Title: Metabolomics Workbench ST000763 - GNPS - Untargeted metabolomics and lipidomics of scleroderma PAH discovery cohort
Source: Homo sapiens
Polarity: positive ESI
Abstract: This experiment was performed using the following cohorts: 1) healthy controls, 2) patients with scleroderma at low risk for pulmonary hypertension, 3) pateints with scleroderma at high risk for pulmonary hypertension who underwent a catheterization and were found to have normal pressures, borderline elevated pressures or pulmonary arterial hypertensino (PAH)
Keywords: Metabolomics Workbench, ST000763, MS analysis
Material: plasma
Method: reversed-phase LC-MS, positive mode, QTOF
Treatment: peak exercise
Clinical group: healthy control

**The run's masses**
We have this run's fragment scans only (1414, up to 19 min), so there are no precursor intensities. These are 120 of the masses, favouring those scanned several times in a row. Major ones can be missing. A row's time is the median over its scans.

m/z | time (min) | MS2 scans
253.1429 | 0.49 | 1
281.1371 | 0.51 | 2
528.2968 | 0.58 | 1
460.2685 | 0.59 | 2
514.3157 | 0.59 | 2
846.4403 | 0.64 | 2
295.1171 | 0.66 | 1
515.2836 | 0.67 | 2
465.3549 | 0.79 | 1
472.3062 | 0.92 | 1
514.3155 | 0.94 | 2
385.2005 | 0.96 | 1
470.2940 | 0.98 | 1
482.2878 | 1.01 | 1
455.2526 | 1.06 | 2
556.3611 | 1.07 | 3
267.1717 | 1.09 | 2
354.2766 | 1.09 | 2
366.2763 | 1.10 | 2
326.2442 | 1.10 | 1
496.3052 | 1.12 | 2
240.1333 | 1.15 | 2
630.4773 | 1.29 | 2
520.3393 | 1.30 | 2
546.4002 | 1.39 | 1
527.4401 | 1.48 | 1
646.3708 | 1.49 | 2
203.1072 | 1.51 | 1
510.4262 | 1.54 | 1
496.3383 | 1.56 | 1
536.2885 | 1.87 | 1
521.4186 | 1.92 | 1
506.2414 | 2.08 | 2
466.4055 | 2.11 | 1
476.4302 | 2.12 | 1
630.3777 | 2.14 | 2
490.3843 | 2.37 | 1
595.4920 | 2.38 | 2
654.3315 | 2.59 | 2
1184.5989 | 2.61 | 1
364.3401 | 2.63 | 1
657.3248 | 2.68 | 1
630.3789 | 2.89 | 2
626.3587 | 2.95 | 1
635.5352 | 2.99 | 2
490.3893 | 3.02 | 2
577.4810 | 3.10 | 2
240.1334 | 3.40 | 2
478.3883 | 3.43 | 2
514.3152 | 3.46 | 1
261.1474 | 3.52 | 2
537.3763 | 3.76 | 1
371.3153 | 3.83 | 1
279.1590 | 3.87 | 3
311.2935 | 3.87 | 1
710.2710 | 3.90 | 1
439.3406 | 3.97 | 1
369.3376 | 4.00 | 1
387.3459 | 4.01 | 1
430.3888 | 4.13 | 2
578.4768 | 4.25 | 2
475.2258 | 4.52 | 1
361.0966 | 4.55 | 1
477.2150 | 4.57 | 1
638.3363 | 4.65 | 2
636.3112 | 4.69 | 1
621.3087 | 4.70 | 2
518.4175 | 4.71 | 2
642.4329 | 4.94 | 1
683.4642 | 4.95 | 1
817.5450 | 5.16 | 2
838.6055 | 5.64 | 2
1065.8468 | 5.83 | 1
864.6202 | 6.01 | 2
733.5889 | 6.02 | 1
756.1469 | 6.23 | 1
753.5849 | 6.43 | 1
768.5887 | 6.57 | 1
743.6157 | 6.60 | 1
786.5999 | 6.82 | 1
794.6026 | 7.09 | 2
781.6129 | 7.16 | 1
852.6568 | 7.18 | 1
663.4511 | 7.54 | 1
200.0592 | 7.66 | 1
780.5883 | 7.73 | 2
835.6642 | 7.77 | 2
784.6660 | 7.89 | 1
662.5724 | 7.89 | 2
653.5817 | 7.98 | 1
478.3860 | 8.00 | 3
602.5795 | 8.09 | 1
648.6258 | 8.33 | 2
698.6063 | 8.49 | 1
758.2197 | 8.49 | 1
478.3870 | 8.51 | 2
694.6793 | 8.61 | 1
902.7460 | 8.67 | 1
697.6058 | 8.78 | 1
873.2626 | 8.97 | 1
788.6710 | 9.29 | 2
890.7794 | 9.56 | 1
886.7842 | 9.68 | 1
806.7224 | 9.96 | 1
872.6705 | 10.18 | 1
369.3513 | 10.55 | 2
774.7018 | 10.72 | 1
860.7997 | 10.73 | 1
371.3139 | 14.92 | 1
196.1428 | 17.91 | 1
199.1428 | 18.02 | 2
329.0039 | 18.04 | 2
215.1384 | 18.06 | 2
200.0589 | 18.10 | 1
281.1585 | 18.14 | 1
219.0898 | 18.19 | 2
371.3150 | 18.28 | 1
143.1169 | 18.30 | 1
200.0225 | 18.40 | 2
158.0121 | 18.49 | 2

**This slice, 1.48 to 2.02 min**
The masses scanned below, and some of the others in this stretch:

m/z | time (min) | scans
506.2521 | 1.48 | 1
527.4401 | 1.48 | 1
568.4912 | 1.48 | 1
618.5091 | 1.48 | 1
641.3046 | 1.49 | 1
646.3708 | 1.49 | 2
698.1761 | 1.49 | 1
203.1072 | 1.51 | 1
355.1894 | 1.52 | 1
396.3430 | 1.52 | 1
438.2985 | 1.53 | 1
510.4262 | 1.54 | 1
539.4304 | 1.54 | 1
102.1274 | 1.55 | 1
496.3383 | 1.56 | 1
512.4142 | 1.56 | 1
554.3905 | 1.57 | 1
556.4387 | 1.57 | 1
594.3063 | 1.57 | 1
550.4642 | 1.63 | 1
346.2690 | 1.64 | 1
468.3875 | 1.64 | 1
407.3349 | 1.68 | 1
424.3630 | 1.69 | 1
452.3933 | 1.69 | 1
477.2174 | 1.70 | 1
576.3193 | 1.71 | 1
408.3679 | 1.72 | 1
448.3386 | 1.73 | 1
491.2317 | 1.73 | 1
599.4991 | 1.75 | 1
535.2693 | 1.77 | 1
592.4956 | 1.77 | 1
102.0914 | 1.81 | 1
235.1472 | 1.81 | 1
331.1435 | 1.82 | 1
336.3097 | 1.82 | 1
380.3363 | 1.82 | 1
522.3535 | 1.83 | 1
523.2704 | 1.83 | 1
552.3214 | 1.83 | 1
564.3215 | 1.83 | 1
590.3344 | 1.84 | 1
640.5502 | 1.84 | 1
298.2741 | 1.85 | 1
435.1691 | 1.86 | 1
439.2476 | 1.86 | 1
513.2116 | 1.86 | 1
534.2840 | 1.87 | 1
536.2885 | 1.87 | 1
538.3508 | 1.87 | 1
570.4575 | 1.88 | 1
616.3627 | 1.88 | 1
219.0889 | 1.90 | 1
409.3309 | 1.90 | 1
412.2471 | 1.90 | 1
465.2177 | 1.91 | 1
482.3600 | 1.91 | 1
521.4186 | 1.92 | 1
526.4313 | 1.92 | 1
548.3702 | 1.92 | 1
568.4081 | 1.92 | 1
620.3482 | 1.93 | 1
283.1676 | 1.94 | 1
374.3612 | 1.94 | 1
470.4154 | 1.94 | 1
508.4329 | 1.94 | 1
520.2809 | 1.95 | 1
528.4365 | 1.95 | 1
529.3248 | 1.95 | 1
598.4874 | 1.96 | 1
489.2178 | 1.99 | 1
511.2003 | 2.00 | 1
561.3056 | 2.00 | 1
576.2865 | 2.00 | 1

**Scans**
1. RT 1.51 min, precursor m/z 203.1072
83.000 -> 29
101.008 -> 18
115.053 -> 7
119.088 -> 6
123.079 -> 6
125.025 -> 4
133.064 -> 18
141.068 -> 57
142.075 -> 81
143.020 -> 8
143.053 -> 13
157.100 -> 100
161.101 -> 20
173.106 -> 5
Ion formula probably C13H15O2+. The call may need more than this one scan. Some main peaks are unassigned, so the spectrum may be mixed.

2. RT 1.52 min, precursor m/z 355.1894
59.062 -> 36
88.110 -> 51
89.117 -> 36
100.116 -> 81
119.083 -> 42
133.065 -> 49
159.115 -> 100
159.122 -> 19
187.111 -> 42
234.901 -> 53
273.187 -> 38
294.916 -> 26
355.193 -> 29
Ion formula probably C22H27O4+.

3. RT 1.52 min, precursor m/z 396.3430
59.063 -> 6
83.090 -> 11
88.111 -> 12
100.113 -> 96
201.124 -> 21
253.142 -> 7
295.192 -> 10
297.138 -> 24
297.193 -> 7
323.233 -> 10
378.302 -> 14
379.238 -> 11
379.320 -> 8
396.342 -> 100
Low-mass fragments fit 100.113 C6H14N+, 88.111 C5H14N+. No confident formula. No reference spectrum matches.

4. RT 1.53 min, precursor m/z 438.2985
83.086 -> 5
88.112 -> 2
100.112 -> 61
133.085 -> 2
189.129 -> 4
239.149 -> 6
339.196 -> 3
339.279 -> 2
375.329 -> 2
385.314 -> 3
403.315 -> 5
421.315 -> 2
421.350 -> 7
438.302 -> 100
Low-mass fragments fit 100.112 C6H14N+, 83.086 C6H11+. Candidate ion formulas, none certain: C21H45NO6P+ 0.15. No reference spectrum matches.

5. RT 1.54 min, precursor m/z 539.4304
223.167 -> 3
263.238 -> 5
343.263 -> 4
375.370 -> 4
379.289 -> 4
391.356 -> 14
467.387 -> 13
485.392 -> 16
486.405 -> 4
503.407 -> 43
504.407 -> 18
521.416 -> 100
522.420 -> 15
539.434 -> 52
Ion formula probably C32H59O6+. This scan alone may not settle the call.

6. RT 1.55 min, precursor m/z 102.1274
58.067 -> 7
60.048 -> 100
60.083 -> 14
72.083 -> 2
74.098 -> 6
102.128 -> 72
Ion formula probably C6H16N+.

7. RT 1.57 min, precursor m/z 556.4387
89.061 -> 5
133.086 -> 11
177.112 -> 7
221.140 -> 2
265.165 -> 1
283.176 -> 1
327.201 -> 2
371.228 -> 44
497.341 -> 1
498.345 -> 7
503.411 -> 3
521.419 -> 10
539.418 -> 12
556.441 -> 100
Tentatively Octaethylene glycol monododecyl ether, CCCCCCCCCCCCOCCOCCOCCOCCOCCOCCOCCOCCO or a related isomer (C28H58O9, [M+NH4]+). Class: Organooxygen compounds.
Assigned peaks: 556.441: precursor; 539.418: C28H59O9+; 371.228: C16H35O9+; 327.201: C14H31O8+; 221.140: C10H21O5+; 177.112: C8H17O4+; 133.086: C6H13O3+; 89.061: C4H9O2+

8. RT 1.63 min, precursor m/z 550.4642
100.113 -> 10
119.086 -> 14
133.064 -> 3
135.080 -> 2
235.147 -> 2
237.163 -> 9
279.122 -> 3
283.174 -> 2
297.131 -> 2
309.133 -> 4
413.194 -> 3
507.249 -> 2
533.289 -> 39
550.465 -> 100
Low-mass fragments fit 119.086 C9H11+, 100.113 C6H14N+. No confident formula. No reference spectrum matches.

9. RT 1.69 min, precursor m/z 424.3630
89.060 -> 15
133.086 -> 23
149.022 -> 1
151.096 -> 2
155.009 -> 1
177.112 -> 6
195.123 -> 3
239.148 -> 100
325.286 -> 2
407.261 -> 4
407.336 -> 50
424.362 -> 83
Likely Laureth-5, CCCCCCCCCCCCOCCOCCOCCOCCOCCO or a close isomer (C22H46O6, [M+NH4]+). Class: Organooxygen compounds.
Assigned peaks: 424.362: precursor; 407.336: C22H47O6+; 239.148: C10H23O6+

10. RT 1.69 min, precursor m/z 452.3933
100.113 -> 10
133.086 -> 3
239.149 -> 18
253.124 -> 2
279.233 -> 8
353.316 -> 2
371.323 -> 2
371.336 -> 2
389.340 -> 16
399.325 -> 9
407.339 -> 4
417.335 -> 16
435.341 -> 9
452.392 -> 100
Tentatively CCCCCCCCCCCCCCOCCOCCOCCOCCOCCO or a related isomer (C24H50O6, [M+NH4]+).

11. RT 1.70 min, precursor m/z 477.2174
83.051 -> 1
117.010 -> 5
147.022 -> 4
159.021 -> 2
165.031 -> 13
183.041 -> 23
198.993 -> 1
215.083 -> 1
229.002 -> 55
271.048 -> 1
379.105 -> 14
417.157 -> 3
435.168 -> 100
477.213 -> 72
Ion formula probably C22H39O7P2+. Class: Benzene and substituted derivatives.
Assigned peaks: 477.213: precursor; 435.168: C19H33O7P2+; 379.105: C15H25O7P2+; 229.002: C5H11O6P2+; 165.031: C5H10O4P+; 147.022: C5H8O3P+

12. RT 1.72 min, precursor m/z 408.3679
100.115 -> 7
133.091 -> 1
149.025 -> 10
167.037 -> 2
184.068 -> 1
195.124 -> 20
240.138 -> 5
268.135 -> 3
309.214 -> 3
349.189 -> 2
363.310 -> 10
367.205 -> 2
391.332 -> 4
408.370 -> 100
Ion formula C22H50NO5+; adduct and structure open. This scan alone may not settle the call.

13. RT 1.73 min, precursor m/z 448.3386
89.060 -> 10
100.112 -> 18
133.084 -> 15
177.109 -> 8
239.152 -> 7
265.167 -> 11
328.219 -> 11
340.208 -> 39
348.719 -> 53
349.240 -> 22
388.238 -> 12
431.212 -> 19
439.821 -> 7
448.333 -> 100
Low-mass fragments fit 100.112 C6H14N+, 89.060 C4H9O2+. No confident formula. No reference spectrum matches.

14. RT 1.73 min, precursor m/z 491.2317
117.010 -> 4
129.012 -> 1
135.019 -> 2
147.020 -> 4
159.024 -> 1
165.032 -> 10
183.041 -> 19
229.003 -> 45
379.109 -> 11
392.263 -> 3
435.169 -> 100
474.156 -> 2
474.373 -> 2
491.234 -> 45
Ion formula probably C23H41O7P2+. Class: Benzene and substituted derivatives.
Assigned peaks: 491.234: precursor; 435.169: C19H33O7P2+; 379.109: C15H25O7P2+; 229.003: C5H11O6P2+; 165.032: C5H10O4P+; 147.020: C5H8O3P+

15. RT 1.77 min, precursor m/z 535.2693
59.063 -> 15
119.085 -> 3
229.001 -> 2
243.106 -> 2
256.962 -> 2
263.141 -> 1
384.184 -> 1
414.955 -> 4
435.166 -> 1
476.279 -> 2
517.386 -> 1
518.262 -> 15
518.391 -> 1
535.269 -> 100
Ion formula probably C30H40NaO7+. This scan alone may not settle the call.

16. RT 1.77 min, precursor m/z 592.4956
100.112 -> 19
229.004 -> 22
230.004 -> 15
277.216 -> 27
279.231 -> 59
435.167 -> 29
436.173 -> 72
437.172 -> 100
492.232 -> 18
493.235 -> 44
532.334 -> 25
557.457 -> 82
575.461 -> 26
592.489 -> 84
Ion formula probably C36H66NO5+.

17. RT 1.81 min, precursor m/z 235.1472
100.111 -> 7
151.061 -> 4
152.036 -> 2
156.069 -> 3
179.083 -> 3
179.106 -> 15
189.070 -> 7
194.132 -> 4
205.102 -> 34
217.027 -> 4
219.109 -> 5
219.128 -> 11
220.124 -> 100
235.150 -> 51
Ion formula probably C18H19+. May be an in-source fragment.
Assigned peaks: 235.150: precursor; 220.124: C17H16+•; 205.102: C16H13+

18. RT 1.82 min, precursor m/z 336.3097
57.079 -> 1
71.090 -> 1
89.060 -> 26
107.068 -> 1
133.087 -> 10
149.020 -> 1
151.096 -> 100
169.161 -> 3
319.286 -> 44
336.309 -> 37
Likely Triethylene Glycol Monododecyl Ether, CCCCCCCCCCCCOCCOCCOCCO or a close isomer (C18H38O4, [M+NH4]+). Class: Organooxygen compounds.
Assigned peaks: 336.309: precursor; 319.286: C18H39O4+; 151.096: C6H15O4+

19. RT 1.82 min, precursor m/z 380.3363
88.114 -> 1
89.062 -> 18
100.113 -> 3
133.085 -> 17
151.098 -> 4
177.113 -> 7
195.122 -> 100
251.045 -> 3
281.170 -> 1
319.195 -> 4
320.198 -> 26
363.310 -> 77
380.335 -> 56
Likely 3,6,9,12-Tetraoxatetracosan-1-ol, CCCCCCCCCCCCOCCOCCOCCOCCO or a close isomer (C20H42O5, [M+NH4]+). Class: Organooxygen compounds.
Assigned peaks: 380.335: precursor; 363.310: C20H43O5+; 195.122: C8H19O5+

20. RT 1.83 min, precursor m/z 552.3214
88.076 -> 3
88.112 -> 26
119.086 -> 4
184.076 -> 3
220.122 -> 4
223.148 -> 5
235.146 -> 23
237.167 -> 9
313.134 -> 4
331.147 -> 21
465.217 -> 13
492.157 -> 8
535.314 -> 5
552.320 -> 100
Low-mass fragments fit 119.086 C9H11+, 88.112 C5H14N+, 88.076 C4H10NO+. No confident formula. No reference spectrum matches.

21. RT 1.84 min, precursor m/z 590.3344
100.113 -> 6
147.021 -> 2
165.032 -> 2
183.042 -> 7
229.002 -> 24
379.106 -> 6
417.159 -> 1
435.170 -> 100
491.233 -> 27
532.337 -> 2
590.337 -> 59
Low-mass fragments fit 100.113 C6H14N+. Candidate ion formulas, none certain: C29H54NO7P2+ 0.20. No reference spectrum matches.

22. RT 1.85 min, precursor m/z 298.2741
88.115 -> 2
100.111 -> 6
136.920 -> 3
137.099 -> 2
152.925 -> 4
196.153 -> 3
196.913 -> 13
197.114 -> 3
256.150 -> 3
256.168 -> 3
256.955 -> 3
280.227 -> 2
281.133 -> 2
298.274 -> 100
Ion formula probably C18H36NO2+.

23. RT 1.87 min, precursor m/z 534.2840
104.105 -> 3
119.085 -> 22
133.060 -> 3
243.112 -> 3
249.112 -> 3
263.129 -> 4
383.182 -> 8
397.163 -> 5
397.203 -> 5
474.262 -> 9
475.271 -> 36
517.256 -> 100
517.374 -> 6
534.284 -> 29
Low-mass fragments fit 119.085 C9H11+. No confident formula. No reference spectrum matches.

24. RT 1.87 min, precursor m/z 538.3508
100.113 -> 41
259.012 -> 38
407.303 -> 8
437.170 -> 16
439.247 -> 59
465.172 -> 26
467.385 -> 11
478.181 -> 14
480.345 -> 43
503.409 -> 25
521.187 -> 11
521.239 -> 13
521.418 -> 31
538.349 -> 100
Low-mass fragments fit 100.113 C6H14N+. No confident formula. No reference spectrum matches.

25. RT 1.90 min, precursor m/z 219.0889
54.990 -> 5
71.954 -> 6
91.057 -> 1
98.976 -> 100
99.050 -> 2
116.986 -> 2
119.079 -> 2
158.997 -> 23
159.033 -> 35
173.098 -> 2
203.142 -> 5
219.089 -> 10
Reads as metal adduct ion.

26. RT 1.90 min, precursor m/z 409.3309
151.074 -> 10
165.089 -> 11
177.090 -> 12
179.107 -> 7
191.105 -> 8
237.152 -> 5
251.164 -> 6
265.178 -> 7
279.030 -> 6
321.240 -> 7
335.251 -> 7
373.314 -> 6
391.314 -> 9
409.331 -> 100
Ion formula probably C25H45O4+. This scan alone may not settle the call.

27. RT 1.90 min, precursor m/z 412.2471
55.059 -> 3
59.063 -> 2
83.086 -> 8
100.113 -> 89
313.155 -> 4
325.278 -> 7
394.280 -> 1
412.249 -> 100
Low-mass fragments fit 100.113 C6H14N+, 83.086 C6H11+. No confident formula. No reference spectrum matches.

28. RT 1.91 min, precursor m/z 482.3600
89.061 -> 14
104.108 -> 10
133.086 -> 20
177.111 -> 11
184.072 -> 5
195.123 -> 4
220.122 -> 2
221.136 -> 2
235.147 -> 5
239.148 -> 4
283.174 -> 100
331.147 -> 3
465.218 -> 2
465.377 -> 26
Ion formula probably C24H53NO6P+.

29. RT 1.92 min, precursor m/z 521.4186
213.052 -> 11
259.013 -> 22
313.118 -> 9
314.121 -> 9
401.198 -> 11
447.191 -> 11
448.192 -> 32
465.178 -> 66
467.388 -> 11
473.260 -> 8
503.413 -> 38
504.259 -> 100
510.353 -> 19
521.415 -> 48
Ion formula probably C32H57O5+. Some main peaks are unassigned, so the spectrum may be mixed.

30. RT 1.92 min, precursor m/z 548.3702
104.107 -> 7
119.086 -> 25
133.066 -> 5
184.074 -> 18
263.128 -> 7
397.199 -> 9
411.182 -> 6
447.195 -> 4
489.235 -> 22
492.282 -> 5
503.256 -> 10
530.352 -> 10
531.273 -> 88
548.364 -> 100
Low-mass fragments fit 119.086 C9H11+, 104.107 C5H14NO+. No confident formula. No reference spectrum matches.

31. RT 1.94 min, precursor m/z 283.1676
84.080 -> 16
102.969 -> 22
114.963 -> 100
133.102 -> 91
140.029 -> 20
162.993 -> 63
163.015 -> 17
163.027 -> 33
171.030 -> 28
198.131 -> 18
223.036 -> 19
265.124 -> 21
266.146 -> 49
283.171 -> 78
Low-mass fragments fit 133.102 C10H13+, 84.080 C5H10N+. No confident formula. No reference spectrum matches.

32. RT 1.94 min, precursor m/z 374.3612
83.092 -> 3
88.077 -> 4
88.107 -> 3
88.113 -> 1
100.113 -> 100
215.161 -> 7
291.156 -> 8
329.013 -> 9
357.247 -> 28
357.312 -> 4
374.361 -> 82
Ion formula probably C22H48NO3+. This scan alone may not settle the call.
Assigned peaks: 374.361: precursor; 100.113: C6H14N+
Chance of each structure for C22H44O3 [M+NH4]+: Methyl 21-hydroxyheneicosanoate, COC(=O)CCCCCCCCCCCCCCCCCCCCO (10%); 22-hydroxydocosanoate, O=C(O)CCCCCCCCCCCCCCCCCCCCCO (6%); something else (84%)

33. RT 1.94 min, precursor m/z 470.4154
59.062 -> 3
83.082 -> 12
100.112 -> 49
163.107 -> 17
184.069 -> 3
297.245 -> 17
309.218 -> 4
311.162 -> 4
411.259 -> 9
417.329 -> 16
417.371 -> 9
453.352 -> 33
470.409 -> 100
Low-mass fragments fit 163.107 C6H15N2O3+, 100.112 C6H14N+. No confident formula. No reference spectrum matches.

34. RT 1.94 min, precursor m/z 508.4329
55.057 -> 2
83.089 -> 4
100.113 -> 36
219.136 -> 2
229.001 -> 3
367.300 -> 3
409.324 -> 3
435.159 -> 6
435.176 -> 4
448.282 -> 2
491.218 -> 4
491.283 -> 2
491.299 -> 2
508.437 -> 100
Low-mass fragments fit 100.113 C6H14N+. Candidate ion formulas, none certain: C31H58NO4+ 0.11. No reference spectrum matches.

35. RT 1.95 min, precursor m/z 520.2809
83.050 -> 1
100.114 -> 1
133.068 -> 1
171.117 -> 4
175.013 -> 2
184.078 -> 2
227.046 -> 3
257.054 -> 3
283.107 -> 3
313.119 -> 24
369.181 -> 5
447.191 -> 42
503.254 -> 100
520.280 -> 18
Precursor loses NH3 to 503.254. Candidate ion formulas, none certain: C30H38N3O5+ 0.34; C25H43N3NaO5S+ 0.13. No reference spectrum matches.

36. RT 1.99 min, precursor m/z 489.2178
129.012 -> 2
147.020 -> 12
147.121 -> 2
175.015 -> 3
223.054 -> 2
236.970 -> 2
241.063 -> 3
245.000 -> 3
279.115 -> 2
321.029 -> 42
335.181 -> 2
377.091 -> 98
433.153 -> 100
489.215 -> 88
Ion formula probably C23H39O7P2+. This ion alone may not settle the call.
Assigned peaks: 489.215: precursor; 433.153: C19H31O7P2+; 377.091: C15H23O7P2+; 321.029: C11H15O7P2+; 147.020: C5H8O3P+

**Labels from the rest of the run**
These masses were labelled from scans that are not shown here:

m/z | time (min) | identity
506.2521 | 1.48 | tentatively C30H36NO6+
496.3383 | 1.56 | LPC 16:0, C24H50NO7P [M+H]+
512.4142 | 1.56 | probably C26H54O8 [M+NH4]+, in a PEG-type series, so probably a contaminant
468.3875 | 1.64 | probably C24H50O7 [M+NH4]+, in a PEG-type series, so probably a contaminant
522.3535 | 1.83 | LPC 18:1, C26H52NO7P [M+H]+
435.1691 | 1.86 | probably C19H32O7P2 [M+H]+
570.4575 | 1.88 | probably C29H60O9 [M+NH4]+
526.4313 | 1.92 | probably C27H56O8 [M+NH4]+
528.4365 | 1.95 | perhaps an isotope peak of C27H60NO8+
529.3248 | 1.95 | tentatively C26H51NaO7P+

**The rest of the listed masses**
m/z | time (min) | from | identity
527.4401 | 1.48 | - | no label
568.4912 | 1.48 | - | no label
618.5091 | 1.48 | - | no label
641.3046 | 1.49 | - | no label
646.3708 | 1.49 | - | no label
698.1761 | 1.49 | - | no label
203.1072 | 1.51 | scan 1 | tentatively C13H15O2+ (the spectrum may be mixed)
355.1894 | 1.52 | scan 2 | tentatively C22H27O4+
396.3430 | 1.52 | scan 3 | no label
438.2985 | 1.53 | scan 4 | no label
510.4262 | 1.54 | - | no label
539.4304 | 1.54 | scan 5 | tentatively C32H59O6+
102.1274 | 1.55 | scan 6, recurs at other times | tentatively C6H16N+ (perhaps background, or a peak's tail)
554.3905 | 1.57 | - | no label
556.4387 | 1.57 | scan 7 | tentatively Octaethylene glycol monododecyl ether or an isomer, C28H58O9 [M+NH4]+, usually a lab contaminant
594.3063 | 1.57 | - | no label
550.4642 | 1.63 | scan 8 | no label
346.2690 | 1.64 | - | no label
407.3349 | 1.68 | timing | probably [M+H]+ of the molecule that gives 424.3630 (likely Laureth-5 or an isomer), usually a lab contaminant
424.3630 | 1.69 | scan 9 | likely Laureth-5 or an isomer, C22H46O6 [M+NH4]+, usually a lab contaminant
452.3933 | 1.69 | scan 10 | tentatively CCCCCCCCCCCCCCOCCOCCOCCOCCOCCO or an isomer, C24H50O6 [M+NH4]+, usually a lab contaminant
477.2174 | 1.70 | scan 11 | tentatively C22H39O7P2+
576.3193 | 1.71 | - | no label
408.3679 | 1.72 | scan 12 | probably C22H50NO5+
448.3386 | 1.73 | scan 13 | no label
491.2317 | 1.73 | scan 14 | tentatively C23H41O7P2+
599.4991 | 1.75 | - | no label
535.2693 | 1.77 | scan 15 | tentatively C30H40NaO7+
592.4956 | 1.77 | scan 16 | tentatively C36H66NO5+
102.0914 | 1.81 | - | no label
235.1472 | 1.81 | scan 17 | tentatively C18H19+
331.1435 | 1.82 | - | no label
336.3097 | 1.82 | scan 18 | likely Triethylene Glycol Monododecyl Ether or an isomer, C18H38O4 [M+NH4]+, usually a lab contaminant
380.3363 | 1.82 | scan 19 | likely 3,6,9,12-Tetraoxatetracosan-1-ol or an isomer, C20H42O5 [M+NH4]+, usually a lab contaminant
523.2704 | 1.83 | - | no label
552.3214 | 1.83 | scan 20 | no label
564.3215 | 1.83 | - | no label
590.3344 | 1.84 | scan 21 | no label
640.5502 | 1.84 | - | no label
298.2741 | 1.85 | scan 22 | tentatively C18H36NO2+
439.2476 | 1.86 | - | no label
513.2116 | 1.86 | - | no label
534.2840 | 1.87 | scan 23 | no label
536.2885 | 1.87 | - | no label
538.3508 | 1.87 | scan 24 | no label
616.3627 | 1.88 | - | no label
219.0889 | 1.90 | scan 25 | probably a metal adduct ion
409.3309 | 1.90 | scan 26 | tentatively C25H45O4+
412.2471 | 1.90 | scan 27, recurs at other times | no label (perhaps background, or a peak's tail)
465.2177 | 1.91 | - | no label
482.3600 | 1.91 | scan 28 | tentatively C24H53NO6P+
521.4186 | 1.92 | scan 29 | tentatively C32H57O5+ (the spectrum may be mixed)
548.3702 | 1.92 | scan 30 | no label
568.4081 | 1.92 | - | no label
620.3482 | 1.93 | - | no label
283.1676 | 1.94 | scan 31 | no label
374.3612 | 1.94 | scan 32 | tentatively C22H48NO3+
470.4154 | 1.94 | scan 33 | no label
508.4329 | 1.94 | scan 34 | no label
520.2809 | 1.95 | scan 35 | no label
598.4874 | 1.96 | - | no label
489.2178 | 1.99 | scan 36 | tentatively C23H39O7P2+
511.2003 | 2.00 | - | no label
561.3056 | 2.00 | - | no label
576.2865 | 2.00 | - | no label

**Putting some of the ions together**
- At 1.69 min, 2 masses probably come from one molecule, likely Laureth-5 or an isomer (C22H46O6), usually a lab contaminant: 424.3630 [M+NH4]+ and 407.3349 [M+H]+.